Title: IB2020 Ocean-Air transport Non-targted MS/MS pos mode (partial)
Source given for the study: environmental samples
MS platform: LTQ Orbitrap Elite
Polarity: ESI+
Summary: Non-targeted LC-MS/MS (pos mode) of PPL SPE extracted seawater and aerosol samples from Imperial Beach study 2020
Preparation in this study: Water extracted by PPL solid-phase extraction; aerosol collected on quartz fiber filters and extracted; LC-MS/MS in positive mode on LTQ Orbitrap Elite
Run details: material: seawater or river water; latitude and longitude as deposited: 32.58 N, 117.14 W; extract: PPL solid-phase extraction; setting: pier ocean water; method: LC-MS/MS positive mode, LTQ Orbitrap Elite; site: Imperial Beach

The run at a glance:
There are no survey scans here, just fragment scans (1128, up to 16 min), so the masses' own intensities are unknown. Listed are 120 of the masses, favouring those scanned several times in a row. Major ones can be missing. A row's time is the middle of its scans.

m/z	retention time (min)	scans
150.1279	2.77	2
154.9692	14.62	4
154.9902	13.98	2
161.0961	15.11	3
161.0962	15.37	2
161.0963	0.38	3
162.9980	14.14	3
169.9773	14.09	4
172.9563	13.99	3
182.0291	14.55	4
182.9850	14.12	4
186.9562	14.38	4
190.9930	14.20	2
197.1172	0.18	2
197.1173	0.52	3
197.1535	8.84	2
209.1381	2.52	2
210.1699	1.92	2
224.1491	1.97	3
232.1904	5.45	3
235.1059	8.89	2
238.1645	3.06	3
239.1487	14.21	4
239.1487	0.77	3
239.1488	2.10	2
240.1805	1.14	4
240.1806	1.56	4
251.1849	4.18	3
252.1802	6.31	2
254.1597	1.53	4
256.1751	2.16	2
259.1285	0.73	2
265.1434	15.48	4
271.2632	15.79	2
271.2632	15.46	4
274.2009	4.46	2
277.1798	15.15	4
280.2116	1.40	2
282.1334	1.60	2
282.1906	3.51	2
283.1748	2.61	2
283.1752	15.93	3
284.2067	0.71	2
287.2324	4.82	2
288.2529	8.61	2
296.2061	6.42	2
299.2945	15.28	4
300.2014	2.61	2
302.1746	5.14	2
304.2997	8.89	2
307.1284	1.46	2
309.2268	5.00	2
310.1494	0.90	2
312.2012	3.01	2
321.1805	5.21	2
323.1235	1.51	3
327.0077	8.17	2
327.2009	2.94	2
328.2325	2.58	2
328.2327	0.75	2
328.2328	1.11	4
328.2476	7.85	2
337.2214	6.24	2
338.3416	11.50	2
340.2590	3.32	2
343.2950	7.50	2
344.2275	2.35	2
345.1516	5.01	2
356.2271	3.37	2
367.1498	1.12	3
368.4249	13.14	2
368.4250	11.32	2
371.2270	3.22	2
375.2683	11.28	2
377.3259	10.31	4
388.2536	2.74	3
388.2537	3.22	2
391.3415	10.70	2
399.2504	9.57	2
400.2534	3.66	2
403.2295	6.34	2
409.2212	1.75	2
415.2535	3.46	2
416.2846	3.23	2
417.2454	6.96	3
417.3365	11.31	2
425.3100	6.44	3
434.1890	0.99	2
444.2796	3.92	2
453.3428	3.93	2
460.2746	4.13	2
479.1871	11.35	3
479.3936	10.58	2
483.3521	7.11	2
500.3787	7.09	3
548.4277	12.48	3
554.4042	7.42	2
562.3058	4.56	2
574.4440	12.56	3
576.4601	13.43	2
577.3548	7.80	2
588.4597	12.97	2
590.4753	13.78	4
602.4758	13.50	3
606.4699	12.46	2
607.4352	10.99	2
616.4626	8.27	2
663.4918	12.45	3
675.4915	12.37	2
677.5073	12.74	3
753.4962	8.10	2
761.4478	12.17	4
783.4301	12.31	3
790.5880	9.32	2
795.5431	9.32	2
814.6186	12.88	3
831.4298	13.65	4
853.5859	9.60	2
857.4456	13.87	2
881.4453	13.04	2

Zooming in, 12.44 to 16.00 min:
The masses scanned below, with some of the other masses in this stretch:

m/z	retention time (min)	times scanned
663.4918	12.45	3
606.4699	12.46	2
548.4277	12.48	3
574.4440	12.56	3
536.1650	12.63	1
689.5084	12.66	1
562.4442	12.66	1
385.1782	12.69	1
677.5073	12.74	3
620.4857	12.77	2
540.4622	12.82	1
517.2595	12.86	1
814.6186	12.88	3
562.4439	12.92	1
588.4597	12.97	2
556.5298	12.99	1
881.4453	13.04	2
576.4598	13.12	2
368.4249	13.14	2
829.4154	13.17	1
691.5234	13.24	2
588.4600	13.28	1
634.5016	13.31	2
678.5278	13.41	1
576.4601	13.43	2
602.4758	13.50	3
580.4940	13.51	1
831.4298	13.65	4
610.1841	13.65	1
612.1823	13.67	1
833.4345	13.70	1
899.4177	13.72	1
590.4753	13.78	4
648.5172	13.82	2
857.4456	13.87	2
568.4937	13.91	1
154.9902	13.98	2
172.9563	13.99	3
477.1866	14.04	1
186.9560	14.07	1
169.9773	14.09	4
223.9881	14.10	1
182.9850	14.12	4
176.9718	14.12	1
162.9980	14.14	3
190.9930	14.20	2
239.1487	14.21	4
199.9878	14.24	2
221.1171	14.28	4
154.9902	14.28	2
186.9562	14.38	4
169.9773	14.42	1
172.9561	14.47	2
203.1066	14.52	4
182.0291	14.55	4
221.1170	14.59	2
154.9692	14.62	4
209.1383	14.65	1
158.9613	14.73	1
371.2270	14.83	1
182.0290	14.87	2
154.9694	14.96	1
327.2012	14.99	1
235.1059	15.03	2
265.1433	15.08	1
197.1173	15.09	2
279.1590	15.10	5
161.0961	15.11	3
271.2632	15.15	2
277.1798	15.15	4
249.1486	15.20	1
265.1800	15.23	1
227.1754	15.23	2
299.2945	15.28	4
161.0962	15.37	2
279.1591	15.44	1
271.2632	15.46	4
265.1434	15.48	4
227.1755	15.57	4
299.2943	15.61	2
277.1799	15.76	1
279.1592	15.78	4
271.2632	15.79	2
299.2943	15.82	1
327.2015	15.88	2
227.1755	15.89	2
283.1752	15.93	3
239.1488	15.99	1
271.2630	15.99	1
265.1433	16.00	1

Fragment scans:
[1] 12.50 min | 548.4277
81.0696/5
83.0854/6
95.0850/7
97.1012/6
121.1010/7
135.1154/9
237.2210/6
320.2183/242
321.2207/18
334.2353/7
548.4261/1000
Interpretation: C31H59NNaO5+; most likely C31H59NO5 as [M+Na]+. No structure assigned. Class: Carboxylic acids and derivatives.
Possible structures for C31H59NO5 [M+Na]+ (probability):
2-(8-tetradecanoyloxypentadecanoylamino)acetic acid, CCCCCCCCCCCCCC(=O)OC(CCCCCCC)CCCCCCC(=O)NCC(=O)O (0.17)
CC(C)CCCCCCCCCCC(=O)OC(CCCCCCCCCC(C)C)CC(=O)NCC(=O)O (in silico) (0.04)
CCCCCCCCCCCCCC(=O)OC(CCCCCCCCCCCC)CC(=O)NCC(=O)O (in silico) (0.03)
not listed (0.76)
Assigned peaks:
320.2183 = C17H31NNaO3+
548.4261 = C31H59NNaO5+ (precursor)

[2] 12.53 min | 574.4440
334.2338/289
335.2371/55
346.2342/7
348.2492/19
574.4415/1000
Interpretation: C33H61NNaO5+; most likely C33H61NO5 as [M+Na]+. No structure assigned. Class: Carboxylic acids and derivatives.
Possible structures for C33H61NO5 [M+Na]+ (probability):
CC(C)CCCCCCCC=CCCC(=O)OC(CCCCCCCCCCC(C)C)CC(=O)NCC(=O)O (0.24)
2-[8-[(Z)-pentadec-9-enoyl]oxyhexadecanoylamino]acetic acid, CCCCCC=CCCCCCCCC(=O)OC(CCCCCCCC)CCCCCCC(=O)NCC(=O)O (0.13)
not listed (0.63)
Assigned peaks:
334.2338 = C18H33NNaO3+
348.2492 = C19H35NNaO3+
574.4415 = C33H61NNaO5+ (precursor)

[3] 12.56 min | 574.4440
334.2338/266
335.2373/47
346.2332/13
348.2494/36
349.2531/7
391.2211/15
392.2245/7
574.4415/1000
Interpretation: C33H61NNaO5+; most likely C33H61NO5 as [M+Na]+. No structure assigned.
Possible structures for C33H61NO5 [M+Na]+ (probability):
CC(C)CCCCCCCC=CCCC(=O)OC(CCCCCCCCCCC(C)C)CC(=O)NCC(=O)O (0.24)
2-[8-[(Z)-pentadec-9-enoyl]oxyhexadecanoylamino]acetic acid, CCCCCC=CCCCCCCCC(=O)OC(CCCCCCCC)CCCCCCC(=O)NCC(=O)O (0.13)
not listed (0.63)
Assigned peaks:
334.2338 = C18H33NNaO3+
346.2332 = C19H33NNaO3+
348.2494 = C19H35NNaO3+
574.4415 = C33H61NNaO5+ (precursor)

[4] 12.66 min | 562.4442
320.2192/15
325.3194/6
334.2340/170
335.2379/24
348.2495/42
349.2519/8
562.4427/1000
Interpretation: C32H61NNaO5+; most likely C32H61NO5 as [M+Na]+. No structure assigned. Class: Carboxylic acids and derivatives.
Possible structures for C32H61NO5 [M+Na]+ (probability):
2-(8-tetradecanoyloxyhexadecanoylamino)acetic acid, CCCCCCCCCCCCCC(=O)OC(CCCCCCCC)CCCCCCC(=O)NCC(=O)O (0.14)
CC(C)CCCCCCCCCCC(=O)OC(CCCCCCCCCCC(C)C)CC(=O)NCC(=O)O (0.07)
CCCCCCCCCCCCCC(=O)OC(CCCCCCCCCCCCC)CC(=O)NCC(=O)O (in silico) (0.06)
not listed (0.73)
Assigned peaks:
320.2192 = C17H31NNaO3+
334.2340 = C18H33NNaO3+
348.2495 = C19H35NNaO3+
562.4427 = C32H61NNaO5+ (precursor)

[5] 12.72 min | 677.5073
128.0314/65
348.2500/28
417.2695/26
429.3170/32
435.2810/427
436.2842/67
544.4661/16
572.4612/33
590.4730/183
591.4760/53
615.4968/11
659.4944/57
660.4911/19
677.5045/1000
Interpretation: C37H70N2NaO7+; most likely C37H70N2O7 as [M+Na]+. No structure assigned. Class: Carboxylic acids and derivatives.
Possible structures for C37H70N2O7 [M+Na]+ (probability):
CC(C)CCCCCCCCCCCC(=O)OC(CCCCCCCCCCCC(C)C)CC(=O)NCC(=O)NC(CO)C(=O)O (0.48)
NAGlySer 15:0/17:0, CCCCCCCCCCCCCCC(=O)OC(CCCCCCCC)CCCCCCCC(=O)NCC(=O)NC(CO)C(=O)O (0.07)
CCCC(C)CCCCCCCCCC(CC(=O)NCC(=O)NC(CO)C(=O)O)OC(=O)CCCCCCCCCCCC(C)C (0.05)
not listed (0.40)
Assigned peaks:
128.0314 = C3H7NNaO3+
348.2500 = C19H35NNaO3+
417.2695 = C22H38N2NaO4+
429.3170 = C22H46NaO6+
435.2810 = C22H40N2NaO5+
572.4612 = C34H63NNaO4+ (C3H7NO3 lost)
590.4730 = C34H65NNaO5+ (C3H5NO2 lost)
659.4944 = C37H68N2NaO6+ (H2O lost)
677.5045 = C37H70N2NaO7+ (precursor)

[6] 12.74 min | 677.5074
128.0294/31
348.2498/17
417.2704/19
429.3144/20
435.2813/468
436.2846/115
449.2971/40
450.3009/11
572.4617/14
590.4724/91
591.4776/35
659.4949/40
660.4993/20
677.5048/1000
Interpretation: C37H70N2NaO7+; most likely C37H70N2O7 as [M+Na]+. No structure assigned.
Possible structures for C37H70N2O7 [M+Na]+ (probability):
CC(C)CCCCCCCCCCCC(=O)OC(CCCCCCCCCCCC(C)C)CC(=O)NCC(=O)NC(CO)C(=O)O (0.48)
NAGlySer 15:0/17:0, CCCCCCCCCCCCCCC(=O)OC(CCCCCCCC)CCCCCCCC(=O)NCC(=O)NC(CO)C(=O)O (0.07)
CCCC(C)CCCCCCCCCC(CC(=O)NCC(=O)NC(CO)C(=O)O)OC(=O)CCCCCCCCCCCC(C)C (0.05)
not listed (0.40)
Assigned peaks:
417.2704 = C22H38N2NaO4+
435.2813 = C22H40N2NaO5+
449.2971 = C23H42N2NaO5+
590.4724 = C34H65NNaO5+ (C3H5NO2 lost)
659.4949 = C37H68N2NaO6+ (H2O lost)
677.5048 = C37H70N2NaO7+ (precursor)

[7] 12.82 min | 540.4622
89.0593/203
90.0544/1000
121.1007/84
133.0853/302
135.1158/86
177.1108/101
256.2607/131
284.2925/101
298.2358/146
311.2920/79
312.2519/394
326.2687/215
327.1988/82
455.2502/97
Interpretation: C32H62NO5+; most likely C32H61NO5 as [M+H]+. No structure assigned. Class: Carboxylic acids and derivatives.
Assigned peaks:
90.0544 = C3H8NO2+
121.1007 = C9H13+
135.1158 = C10H15+
298.2358 = C17H32NO3+
312.2519 = C18H34NO3+

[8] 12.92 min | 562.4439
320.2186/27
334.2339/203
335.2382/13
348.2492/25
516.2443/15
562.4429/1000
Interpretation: C32H61NNaO5+; most likely C32H61NO5 as [M+Na]+. No structure assigned. Class: Carboxylic acids and derivatives.
Possible structures for C32H61NO5 [M+Na]+ (probability):
2-(8-tetradecanoyloxyhexadecanoylamino)acetic acid, CCCCCCCCCCCCCC(=O)OC(CCCCCCCC)CCCCCCC(=O)NCC(=O)O (0.14)
CC(C)CCCCCCCCCCC(=O)OC(CCCCCCCCCCC(C)C)CC(=O)NCC(=O)O (0.07)
CCCCCCCCCCCCCC(=O)OC(CCCCCCCCCCCCC)CC(=O)NCC(=O)O (in silico) (0.06)
not listed (0.73)
Assigned peaks:
320.2186 = C17H31NNaO3+
334.2339 = C18H33NNaO3+
348.2492 = C19H35NNaO3+
562.4429 = C32H61NNaO5+ (precursor)

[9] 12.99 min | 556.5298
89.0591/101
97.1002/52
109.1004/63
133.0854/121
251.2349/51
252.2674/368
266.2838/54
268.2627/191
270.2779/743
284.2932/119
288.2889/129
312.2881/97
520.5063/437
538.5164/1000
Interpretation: C34H70NO4+; most likely C34H69NO4 as [M+H]+. No structure assigned. Class: Sphingolipids.
Assigned peaks:
97.1002 = C7H13+
109.1004 = C8H13+
251.2349 = C17H31O+
252.2674 = C17H34N+
266.2838 = C18H36N+
268.2627 = C17H34NO+
270.2779 = C17H36NO+
284.2932 = C18H38NO+
288.2889 = C17H38NO2+
312.2881 = C19H38NO2+
520.5063 = C34H66NO2+ (2 H2O lost)
538.5164 = C34H68NO3+ (H2O lost)

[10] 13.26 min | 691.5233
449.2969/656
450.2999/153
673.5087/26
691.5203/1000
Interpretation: C38H72N2NaO7+; most likely C38H72N2O7 as [M+Na]+. No structure assigned.
Possible structures for C38H72N2O7 [M+Na]+ (probability):
CC(C)CCCCCCCCCCCC(=O)OC(CCCCCCCCCCCC(C)C)CC(=O)NCCC(=O)NC(CO)C(=O)O (0.10)
COC(=O)C(CO)NC(=O)CNC(=O)CC(CCCCCCCCCCCC(C)C)OC(=O)CCCCCCCCCCCC(C)C (in silico) (0.10)
CC(C)CCCCCCCCCCCC(=O)OC(CCCCCCCCCCCC(C)C)CC(=O)NCC(=O)NC(C(=O)O)C(C)O (0.04)
CC(C)CCCCCCCCCCCCC(CC(=O)NCC(=O)NC(CO)C(=O)O)OC(=O)CCCCCCCCCCCC(C)C (in silico) (0.03)
not listed (0.73)
Assigned peaks:
449.2969 = C23H42N2NaO5+
691.5203 = C38H72N2NaO7+ (precursor)

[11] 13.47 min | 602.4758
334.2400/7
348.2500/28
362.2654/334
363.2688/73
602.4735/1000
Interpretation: C35H65NNaO5+; most likely C35H65NO5 as [M+Na]+. No structure assigned. Class: Carboxylic acids and derivatives.
Possible structures for C35H65NO5 [M+Na]+ (probability):
COC(=O)CNC(=O)CC(CCCCCCCCCCCC(C)C)OC(=O)CCC=CCCCCCCCC(C)C (0.13)
2-[9-[(Z)-pentadec-9-enoyl]oxyoctadecanoylamino]acetic acid, CCCCCC=CCCCCCCCC(=O)OC(CCCCCCCCC)CCCCCCCC(=O)NCC(=O)O (0.12)
CC(C)CCCCCCCC=CCCC(=O)OC(CCCCCCCCCCCCC(C)C)CC(=O)NCC(=O)O (in silico) (0.07)
not listed (0.68)
Assigned peaks:
348.2500 = C19H35NNaO3+
362.2654 = C20H37NNaO3+
602.4735 = C35H65NNaO5+ (precursor)

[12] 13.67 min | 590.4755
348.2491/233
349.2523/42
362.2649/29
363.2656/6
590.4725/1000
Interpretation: C34H65NNaO5+; most likely C34H65NO5 as [M+Na]+. No structure assigned. Class: Carboxylic acids and derivatives.
Assigned peaks:
348.2491 = C19H35NNaO3+
362.2649 = C20H37NNaO3+
590.4725 = C34H65NNaO5+ (precursor)

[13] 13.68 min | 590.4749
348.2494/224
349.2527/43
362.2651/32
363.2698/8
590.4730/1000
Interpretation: C34H65NNaO5+; most likely C34H65NO5 as [M+Na]+. No structure assigned. Class: Carboxylic acids and derivatives.
Assigned peaks:
348.2494 = C19H35NNaO3+
362.2651 = C20H37NNaO3+
590.4730 = C34H65NNaO5+ (precursor)

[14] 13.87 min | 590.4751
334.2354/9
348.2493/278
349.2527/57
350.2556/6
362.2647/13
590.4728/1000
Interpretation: C34H65NNaO5+; most likely C34H65NO5 as [M+Na]+. No structure assigned. Class: Carboxylic acids and derivatives.
Assigned peaks:
348.2493 = C19H35NNaO3+
362.2647 = C20H37NNaO3+
590.4728 = C34H65NNaO5+ (precursor)

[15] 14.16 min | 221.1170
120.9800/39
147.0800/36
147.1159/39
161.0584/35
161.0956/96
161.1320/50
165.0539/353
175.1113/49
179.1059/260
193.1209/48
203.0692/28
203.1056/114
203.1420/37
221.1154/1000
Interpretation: The ion is C13H17O3+.
Assigned peaks:
147.0800 = C10H11O+ (C3H6O2 lost)
147.1159 = C11H15+ (C2H2O3 lost)
161.0584 = C10H9O2+ (C3H8O lost)
161.0956 = C11H13O+ (C2H4O2 lost)
165.0539 = C9H9O3+ (C4H8 lost)
175.1113 = C12H15O+ (CH2O2 lost)
179.1059 = C11H15O2+ (C2H2O lost)
193.1209 = C12H17O2+ (CO lost)
203.1056 = C13H15O2+ (H2O lost)
221.1154 = C13H17O3+ (precursor)

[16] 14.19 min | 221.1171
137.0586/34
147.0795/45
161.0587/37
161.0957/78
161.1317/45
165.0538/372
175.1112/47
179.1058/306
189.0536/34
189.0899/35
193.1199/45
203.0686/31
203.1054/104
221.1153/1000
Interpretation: The ion is C13H17O3+.
Assigned peaks:
137.0586 = C8H9O2+ (C5H8O lost)
147.0795 = C10H11O+ (C3H6O2 lost)
161.0587 = C10H9O2+ (C3H8O lost)
161.0957 = C11H13O+ (C2H4O2 lost)
165.0538 = C9H9O3+ (C4H8 lost)
175.1112 = C12H15O+ (CH2O2 lost)
179.1058 = C11H15O2+ (C2H2O lost)
189.0899 = C12H13O2+ (CH4O lost)
203.1054 = C13H15O2+ (H2O lost)
221.1153 = C13H17O3+ (precursor)

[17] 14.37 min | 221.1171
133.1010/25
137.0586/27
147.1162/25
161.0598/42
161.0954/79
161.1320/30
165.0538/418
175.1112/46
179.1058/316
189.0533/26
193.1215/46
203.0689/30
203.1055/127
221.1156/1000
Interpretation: The ion is C13H17O3+.
Assigned peaks:
133.1010 = C10H13+ (C3H4O3 lost)
137.0586 = C8H9O2+ (C5H8O lost)
147.1162 = C11H15+ (C2H2O3 lost)
161.0598 = C10H9O2+ (C3H8O lost)
161.0954 = C11H13O+ (C2H4O2 lost)
165.0538 = C9H9O3+ (C4H8 lost)
175.1112 = C12H15O+ (CH2O2 lost)
179.1058 = C11H15O2+ (C2H2O lost)
193.1215 = C12H17O2+ (CO lost)
203.1055 = C13H15O2+ (H2O lost)
221.1156 = C13H17O3+ (precursor)

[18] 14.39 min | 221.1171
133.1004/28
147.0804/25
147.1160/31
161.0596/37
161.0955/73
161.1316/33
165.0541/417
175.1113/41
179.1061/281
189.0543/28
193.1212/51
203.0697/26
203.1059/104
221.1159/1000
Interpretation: The ion is C13H17O3+.
Assigned peaks:
133.1004 = C10H13+ (C3H4O3 lost)
147.0804 = C10H11O+ (C3H6O2 lost)
147.1160 = C11H15+ (C2H2O3 lost)
161.0596 = C10H9O2+ (C3H8O lost)
161.0955 = C11H13O+ (C2H4O2 lost)
165.0541 = C9H9O3+ (C4H8 lost)
175.1113 = C12H15O+ (CH2O2 lost)
179.1061 = C11H15O2+ (C2H2O lost)
193.1212 = C12H17O2+ (CO lost)
203.1059 = C13H15O2+ (H2O lost)
221.1159 = C13H17O3+ (precursor)

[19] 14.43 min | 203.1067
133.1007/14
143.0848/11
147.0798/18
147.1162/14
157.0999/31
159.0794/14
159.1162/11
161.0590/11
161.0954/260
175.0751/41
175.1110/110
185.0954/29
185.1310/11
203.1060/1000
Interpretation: The ion is C13H15O2+.
Assigned peaks:
133.1007 = C10H13+ (C3H2O2 lost)
143.0848 = C11H11+ (C2H4O2 lost)
147.0798 = C10H11O+ (C3H4O lost)
147.1162 = C11H15+ (C2O2 lost)
157.0999 = C12H13+ (CH2O2 lost)
159.0794 = C11H11O+ (C2H4O lost)
159.1162 = C12H15+ (CO2 lost)
161.0590 = C10H9O2+ (C3H6 lost)
161.0954 = C11H13O+ (C2H2O lost)
175.0751 = C11H11O2+ (C2H4 lost)
175.1110 = C12H15O+ (CO lost)
185.0954 = C13H13O+ (H2O lost)
203.1060 = C13H15O2+ (precursor)

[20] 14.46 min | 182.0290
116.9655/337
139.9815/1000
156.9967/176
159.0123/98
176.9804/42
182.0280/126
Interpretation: Reads as inorganic or metal-containing ion.

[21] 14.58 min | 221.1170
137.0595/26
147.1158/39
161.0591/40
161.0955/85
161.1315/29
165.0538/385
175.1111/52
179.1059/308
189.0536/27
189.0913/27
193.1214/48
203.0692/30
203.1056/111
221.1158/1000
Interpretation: The ion is C13H17O3+.
Assigned peaks:
137.0595 = C8H9O2+ (C5H8O lost)
147.1158 = C11H15+ (C2H2O3 lost)
161.0591 = C10H9O2+ (C3H8O lost)
161.0955 = C11H13O+ (C2H4O2 lost)
165.0538 = C9H9O3+ (C4H8 lost)
175.1111 = C12H15O+ (CH2O2 lost)
179.1059 = C11H15O2+ (C2H2O lost)
193.1214 = C12H17O2+ (CO lost)
203.1056 = C13H15O2+ (H2O lost)
221.1158 = C13H17O3+ (precursor)

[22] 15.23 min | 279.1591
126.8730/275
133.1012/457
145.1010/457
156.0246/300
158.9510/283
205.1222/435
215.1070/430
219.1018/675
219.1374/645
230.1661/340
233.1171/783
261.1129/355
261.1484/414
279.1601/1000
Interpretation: Tentative composition C16H23O4+.

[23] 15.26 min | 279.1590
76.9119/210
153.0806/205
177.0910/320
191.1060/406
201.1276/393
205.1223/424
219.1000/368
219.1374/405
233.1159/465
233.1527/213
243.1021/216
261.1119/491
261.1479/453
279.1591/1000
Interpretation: The ion is C16H23O4+.
Assigned peaks:
177.0910 = C11H13O2+ (C5H10O2 lost)
191.1060 = C12H15O2+ (C4H8O2 lost)
205.1223 = C13H17O2+ (C3H6O2 lost)
219.1000 = C13H15O3+ (C3H8O lost)
219.1374 = C14H19O2+ (C2H4O2 lost)
233.1159 = C14H17O3+ (C2H6O lost)
233.1527 = C15H21O2+ (CH2O2 lost)
261.1479 = C16H21O3+ (H2O lost)
279.1591 = C16H23O4+ (precursor)

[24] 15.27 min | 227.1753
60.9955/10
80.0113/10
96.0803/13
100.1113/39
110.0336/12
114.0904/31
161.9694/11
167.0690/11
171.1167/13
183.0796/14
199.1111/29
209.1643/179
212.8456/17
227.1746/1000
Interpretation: C12H23N2O2+; most likely C12H22N2O2 as [M+H]+. No structure assigned. A better scan would help confirm this.
Assigned peaks:
96.0803 = C6H10N+ (C6H13NO2 lost)
100.1113 = C6H14N+ (C6H9NO2 lost)
114.0904 = C6H12NO+ (C6H11NO lost)
209.1643 = C12H21N2O+ (H2O lost)
227.1746 = C12H23N2O2+ (precursor)

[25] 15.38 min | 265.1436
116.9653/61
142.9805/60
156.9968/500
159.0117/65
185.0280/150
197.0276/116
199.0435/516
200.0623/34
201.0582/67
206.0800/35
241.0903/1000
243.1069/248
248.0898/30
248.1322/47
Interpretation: The ion is C15H21O4+. A better scan would help confirm this. Much of the strong signal is not assigned to this ion.

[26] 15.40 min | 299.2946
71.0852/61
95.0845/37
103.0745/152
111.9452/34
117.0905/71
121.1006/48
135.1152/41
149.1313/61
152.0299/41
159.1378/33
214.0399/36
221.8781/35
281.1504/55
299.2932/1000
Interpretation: Tentative composition C19H39O2+.
Possible structures for C19H38O2 [M+H]+ (probability):
Methyl stearate, CCCCCCCCCCCCCCCCCC(=O)OC (0.36)
not listed (0.64)
Assigned peaks:
71.0852 = C5H11+
95.0845 = C7H11+
103.0745 = C5H11O2+ (C14H28 lost)
117.0905 = C6H13O2+ (C13H26 lost)
121.1006 = C9H13+
135.1152 = C10H15+
149.1313 = C11H17+
159.1378 = C9H19O2+ (C10H20 lost)
299.2932 = C19H39O2+ (precursor)

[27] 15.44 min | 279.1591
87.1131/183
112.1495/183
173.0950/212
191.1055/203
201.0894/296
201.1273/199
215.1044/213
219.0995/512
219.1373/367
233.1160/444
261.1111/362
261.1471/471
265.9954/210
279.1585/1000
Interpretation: The ion is C16H23O4+.

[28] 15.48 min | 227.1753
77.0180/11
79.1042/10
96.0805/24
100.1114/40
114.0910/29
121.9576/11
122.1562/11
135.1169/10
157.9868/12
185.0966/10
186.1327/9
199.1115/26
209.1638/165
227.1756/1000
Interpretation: The ion is C12H23N2O2+. A better scan would help confirm this.
Assigned peaks:
96.0805 = C6H10N+ (C6H13NO2 lost)
100.1114 = C6H14N+ (C6H9NO2 lost)
114.0910 = C6H12NO+ (C6H11NO lost)
135.1169 = C10H15+ (C2H8N2O2 lost)
209.1638 = C12H21N2O+ (H2O lost)
227.1756 = C12H23N2O2+ (precursor)

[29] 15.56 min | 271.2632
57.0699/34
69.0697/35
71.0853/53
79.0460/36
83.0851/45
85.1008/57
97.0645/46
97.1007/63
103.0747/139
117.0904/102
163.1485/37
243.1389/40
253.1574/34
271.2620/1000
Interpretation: C17H35O2+; most likely C17H34O2 as [M+H]+. No structure assigned. Class: Fatty Acyls.
Possible structures for C17H34O2 [M+H]+ (probability):
Methyl hexadecanoate, CCCCCCCCCCCCCCCC(=O)OC (0.27)
not listed (0.73)
Assigned peaks:
57.0699 = C4H9+
69.0697 = C5H9+
71.0853 = C5H11+
83.0851 = C6H11+ (C11H24O2 lost)
85.1008 = C6H13+ (C11H22O2 lost)
97.0645 = C6H9O+
97.1007 = C7H13+ (C10H22O2 lost)
103.0747 = C5H11O2+ (C12H24 lost)
117.0904 = C6H13O2+ (C11H22 lost)
271.2620 = C17H35O2+ (precursor)

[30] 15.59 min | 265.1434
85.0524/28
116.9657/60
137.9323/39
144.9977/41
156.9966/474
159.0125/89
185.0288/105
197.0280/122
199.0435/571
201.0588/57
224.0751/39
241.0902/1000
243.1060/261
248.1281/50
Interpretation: The ion is C15H21O4+. A better scan would help confirm this. Much of the strong signal is not assigned to this ion.

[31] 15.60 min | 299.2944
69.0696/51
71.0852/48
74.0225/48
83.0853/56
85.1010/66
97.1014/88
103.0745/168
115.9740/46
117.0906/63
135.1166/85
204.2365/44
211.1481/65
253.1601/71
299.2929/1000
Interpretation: [M+H]+ of C19H38O2; a weak lead is Methyl stearate, CCCCCCCCCCCCCCCCCC(=O)OC or something close to it. Class: Fatty Acyls.
Possible structures for C19H38O2 [M+H]+ (probability):
Methyl stearate, CCCCCCCCCCCCCCCCCC(=O)OC (0.36)
not listed (0.64)
Assigned peaks:
69.0696 = C5H9+
71.0852 = C5H11+
83.0853 = C6H11+
85.1010 = C6H13+
97.1014 = C7H13+
103.0745 = C5H11O2+ (C14H28 lost)
117.0906 = C6H13O2+ (C13H26 lost)
135.1166 = C10H15+
299.2929 = C19H39O2+ (precursor)

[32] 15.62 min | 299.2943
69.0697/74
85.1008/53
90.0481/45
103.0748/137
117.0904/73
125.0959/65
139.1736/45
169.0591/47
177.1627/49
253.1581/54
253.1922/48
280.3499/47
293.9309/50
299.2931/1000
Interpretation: C19H39O2+; most likely C19H38O2 as [M+H]+. No structure assigned.

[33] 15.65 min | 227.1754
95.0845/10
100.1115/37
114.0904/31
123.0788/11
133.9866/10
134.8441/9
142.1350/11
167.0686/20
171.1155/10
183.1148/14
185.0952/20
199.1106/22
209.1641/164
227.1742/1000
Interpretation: C12H23N2O2+; most likely C12H22N2O2 as [M+H]+. No structure assigned.
Assigned peaks:
95.0845 = C7H11+ (C5H12N2O2 lost)
100.1115 = C6H14N+ (C6H9NO2 lost)
114.0904 = C6H12NO+ (C6H11NO lost)
209.1641 = C12H21N2O+ (H2O lost)
227.1742 = C12H23N2O2+ (precursor)

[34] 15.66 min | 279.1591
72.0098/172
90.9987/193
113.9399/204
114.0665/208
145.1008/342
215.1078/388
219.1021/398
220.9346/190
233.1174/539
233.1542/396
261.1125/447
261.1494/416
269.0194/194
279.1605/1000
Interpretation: Tentative composition C16H23O4+.

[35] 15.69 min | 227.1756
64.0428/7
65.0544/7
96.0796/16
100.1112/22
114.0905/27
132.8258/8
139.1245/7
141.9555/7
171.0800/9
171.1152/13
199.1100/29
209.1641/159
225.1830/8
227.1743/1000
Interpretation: The ion is C12H23N2O2+. A better scan would help confirm this.
Assigned peaks:
96.0796 = C6H10N+ (C6H13NO2 lost)
100.1112 = C6H14N+ (C6H9NO2 lost)
114.0905 = C6H12NO+ (C6H11NO lost)
209.1641 = C12H21N2O+ (H2O lost)
227.1743 = C12H23N2O2+ (precursor)

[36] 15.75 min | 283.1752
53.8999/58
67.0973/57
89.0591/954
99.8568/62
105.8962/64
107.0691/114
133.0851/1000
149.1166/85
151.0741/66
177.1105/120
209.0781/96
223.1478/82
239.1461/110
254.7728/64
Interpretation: Low-mass fragments fit 149.1166 C7H17O3+, 133.0851 C6H13O3+, 89.0591 C4H9O2+. Commonly read as 133.0851 (polyethylene glycol unit), 89.0591 (polyethylene glycol unit), though other structures fit. Candidate ion formulas, none certain: C12H27O7+ 0.43. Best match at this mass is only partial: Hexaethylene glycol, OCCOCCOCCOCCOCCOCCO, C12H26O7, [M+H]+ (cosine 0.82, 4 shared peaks).

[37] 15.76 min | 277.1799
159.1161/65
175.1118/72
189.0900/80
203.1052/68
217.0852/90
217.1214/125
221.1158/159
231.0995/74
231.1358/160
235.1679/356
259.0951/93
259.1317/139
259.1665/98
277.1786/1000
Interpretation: The ion is C17H25O3+.

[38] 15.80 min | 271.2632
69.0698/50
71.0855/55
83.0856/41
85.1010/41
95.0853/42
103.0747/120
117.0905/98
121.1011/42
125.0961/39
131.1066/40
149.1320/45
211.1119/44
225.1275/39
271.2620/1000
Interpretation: [M+H]+ of C17H34O2; probably Methyl hexadecanoate, CCCCCCCCCCCCCCCC(=O)OC or a near isomer.
Possible structures for C17H34O2 [M+H]+ (probability):
Methyl hexadecanoate, CCCCCCCCCCCCCCCC(=O)OC (0.27)
not listed (0.73)
Assigned peaks:
69.0698 = C5H9+
71.0855 = C5H11+
83.0856 = C6H11+ (C11H24O2 lost)
85.1010 = C6H13+ (C11H22O2 lost)
95.0853 = C7H11+
103.0747 = C5H11O2+ (C12H24 lost)
117.0905 = C6H13O2+ (C11H22 lost)
121.1011 = C9H13+
125.0961 = C8H13O+
131.1066 = C7H15O2+ (C10H20 lost)
149.1320 = C11H17+
271.2620 = C17H35O2+ (precursor)

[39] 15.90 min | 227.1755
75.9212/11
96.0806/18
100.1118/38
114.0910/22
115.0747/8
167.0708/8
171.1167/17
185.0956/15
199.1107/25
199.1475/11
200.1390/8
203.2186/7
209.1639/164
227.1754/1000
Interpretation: C12H23N2O2+; most likely C12H22N2O2 as [M+H]+. No structure assigned.
Possible structures for C12H22N2O2 [M+H]+ (probability):
1,8-diazacyclotetradeca-7,14-diene-7,14-diol, OC1=NCCCCCC(O)=NCCCCC1 (0.42)
1,8-diazacyclotetradecane-2,7-dione, O=C1CCCCC(=O)NCCCCCCN1 (0.11)
6-(3,4,5,6-tetrahydro-2H-azepin-7-ylamino)hexanoic acid, O=C(O)CCCCCNC1=NCCCCC1 (0.06)
not listed (0.41)
Assigned peaks:
96.0806 = C6H10N+ (C6H13NO2 lost)
100.1118 = C6H14N+ (C6H9NO2 lost)
114.0910 = C6H12NO+ (C6H11NO lost)
115.0747 = C6H11O2+ (C6H12N2 lost)
209.1639 = C12H21N2O+ (H2O lost)
227.1754 = C12H23N2O2+ (precursor)

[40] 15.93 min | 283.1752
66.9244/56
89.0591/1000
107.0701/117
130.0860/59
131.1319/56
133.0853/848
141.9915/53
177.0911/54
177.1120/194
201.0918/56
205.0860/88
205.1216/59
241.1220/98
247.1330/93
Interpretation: Candidate ion formulas, none certain: C12H27O7+ 0.62. If right, neutral C12H26O7, [M+H]+. If C12H27O7+: peaks explained: 177.1120 C8H17O4+, 133.0853 C6H13O3+, 107.0701 C4H11O3+, 89.0591 C4H9O2+.

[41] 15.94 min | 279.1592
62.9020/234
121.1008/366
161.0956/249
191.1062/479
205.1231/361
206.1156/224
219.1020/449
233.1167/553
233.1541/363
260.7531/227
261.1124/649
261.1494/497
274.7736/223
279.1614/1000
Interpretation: The ion is C16H23O4+. A better scan would help confirm this.

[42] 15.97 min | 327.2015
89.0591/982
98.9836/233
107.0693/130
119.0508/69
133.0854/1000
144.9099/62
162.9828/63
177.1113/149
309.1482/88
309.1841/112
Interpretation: [M+H]+ of C14H30O8; probably heptaethylene glycol, OCCOCCOCCOCCOCCOCCOCCO or a near isomer.
Possible structures for C14H30O8 [M+H]+ (probability):
heptaethylene glycol, OCCOCCOCCOCCOCCOCCOCCO (0.46)
not listed (0.54)
Assigned peaks:
89.0591 = C4H9O2+
107.0693 = C4H11O3+
133.0854 = C6H13O3+ (C8H18O5 lost)
177.1113 = C8H17O4+ (C6H14O4 lost)

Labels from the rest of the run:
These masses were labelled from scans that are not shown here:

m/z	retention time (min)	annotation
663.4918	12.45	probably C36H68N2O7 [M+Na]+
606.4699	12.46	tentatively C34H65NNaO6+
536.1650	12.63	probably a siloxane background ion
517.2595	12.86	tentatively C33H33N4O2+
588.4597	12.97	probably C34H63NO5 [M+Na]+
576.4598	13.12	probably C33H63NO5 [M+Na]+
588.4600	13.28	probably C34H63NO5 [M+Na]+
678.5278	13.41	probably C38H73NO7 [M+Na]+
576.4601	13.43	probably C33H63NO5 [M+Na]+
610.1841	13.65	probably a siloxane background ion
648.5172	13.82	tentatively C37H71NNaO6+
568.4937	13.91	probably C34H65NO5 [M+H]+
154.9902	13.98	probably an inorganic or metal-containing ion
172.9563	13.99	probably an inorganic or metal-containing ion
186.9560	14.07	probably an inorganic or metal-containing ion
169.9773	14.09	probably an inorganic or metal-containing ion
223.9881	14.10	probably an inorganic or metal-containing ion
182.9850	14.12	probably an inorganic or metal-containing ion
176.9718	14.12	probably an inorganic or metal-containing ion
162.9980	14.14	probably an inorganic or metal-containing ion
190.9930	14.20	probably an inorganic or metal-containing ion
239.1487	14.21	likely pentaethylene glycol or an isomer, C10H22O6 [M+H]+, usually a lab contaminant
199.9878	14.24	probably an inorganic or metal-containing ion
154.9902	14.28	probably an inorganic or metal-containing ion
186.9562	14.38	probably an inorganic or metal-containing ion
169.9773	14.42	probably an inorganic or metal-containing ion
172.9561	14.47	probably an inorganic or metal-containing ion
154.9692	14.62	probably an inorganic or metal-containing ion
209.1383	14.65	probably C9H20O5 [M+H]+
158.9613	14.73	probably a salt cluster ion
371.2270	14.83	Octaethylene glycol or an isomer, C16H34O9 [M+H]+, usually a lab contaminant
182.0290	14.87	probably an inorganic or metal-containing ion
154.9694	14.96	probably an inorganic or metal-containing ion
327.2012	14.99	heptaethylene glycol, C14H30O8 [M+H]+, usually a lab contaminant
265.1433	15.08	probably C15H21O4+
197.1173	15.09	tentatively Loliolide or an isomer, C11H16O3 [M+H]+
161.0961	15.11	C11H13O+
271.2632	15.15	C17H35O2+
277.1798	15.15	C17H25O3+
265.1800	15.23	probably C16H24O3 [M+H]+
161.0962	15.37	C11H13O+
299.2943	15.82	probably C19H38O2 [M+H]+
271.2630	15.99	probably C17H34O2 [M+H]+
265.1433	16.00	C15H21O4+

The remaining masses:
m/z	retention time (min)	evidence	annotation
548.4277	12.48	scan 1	probably C31H59NO5 [M+Na]+
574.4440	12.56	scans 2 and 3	probably C33H61NO5 [M+Na]+
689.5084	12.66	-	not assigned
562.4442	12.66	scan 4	probably C32H61NO5 [M+Na]+
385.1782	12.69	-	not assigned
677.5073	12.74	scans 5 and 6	probably C37H70N2O7 [M+Na]+
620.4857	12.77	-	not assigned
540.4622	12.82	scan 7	probably C32H61NO5 [M+H]+
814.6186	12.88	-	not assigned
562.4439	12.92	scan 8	probably C32H61NO5 [M+Na]+
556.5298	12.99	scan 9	probably C34H69NO4 [M+H]+
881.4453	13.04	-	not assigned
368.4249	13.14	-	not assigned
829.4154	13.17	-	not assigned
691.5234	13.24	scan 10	probably C38H72N2O7 [M+Na]+
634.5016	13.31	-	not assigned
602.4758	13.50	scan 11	probably C35H65NO5 [M+Na]+
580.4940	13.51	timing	probably [M+H]+ of the molecule that gives 602.4758 (C35H65NO5)
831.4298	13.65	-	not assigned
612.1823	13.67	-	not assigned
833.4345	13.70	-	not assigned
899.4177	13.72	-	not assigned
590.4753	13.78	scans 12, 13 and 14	probably C34H65NO5 [M+Na]+
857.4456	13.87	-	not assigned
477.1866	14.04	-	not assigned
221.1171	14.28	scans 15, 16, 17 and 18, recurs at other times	C13H17O3+ (perhaps background, or a peak's tail)
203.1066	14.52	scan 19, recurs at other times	C13H15O2+ (perhaps background, or a peak's tail)
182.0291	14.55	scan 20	probably an inorganic or metal-containing ion
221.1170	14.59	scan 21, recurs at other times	C13H17O3+ (perhaps background, or a peak's tail)
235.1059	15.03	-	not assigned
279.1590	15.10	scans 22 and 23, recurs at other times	tentatively C16H23O4+ (perhaps background, or a peak's tail)
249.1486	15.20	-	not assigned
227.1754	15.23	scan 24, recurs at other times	probably C12H22N2O2 [M+H]+ (perhaps background, or a peak's tail)
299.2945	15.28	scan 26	tentatively C19H39O2+
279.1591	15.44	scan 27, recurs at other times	probably C16H23O4+ (perhaps background, or a peak's tail)
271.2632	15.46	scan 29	probably C17H34O2 [M+H]+
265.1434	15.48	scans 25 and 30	probably C15H21O4+ (the spectrum may be mixed)
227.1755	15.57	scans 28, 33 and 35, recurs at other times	probably C12H22N2O2 [M+H]+ (perhaps background, or a peak's tail)
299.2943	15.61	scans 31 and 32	tentatively Methyl stearate or an isomer, C19H38O2 [M+H]+
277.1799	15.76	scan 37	probably C17H25O3+
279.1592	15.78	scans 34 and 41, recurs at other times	tentatively C16H23O4+ (perhaps background, or a peak's tail)
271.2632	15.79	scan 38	likely Methyl hexadecanoate or an isomer, C17H34O2 [M+H]+
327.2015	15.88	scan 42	likely heptaethylene glycol or an isomer, C14H30O8 [M+H]+, usually a lab contaminant
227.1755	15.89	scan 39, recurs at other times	probably C12H22N2O2 [M+H]+ (perhaps background, or a peak's tail)
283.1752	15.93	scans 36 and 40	not assigned
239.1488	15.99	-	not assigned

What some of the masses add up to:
- At 13.50 min, 2 masses probably come from one molecule, C35H65NO5: 602.4758 [M+Na]+ and 580.4940 [M+H]+.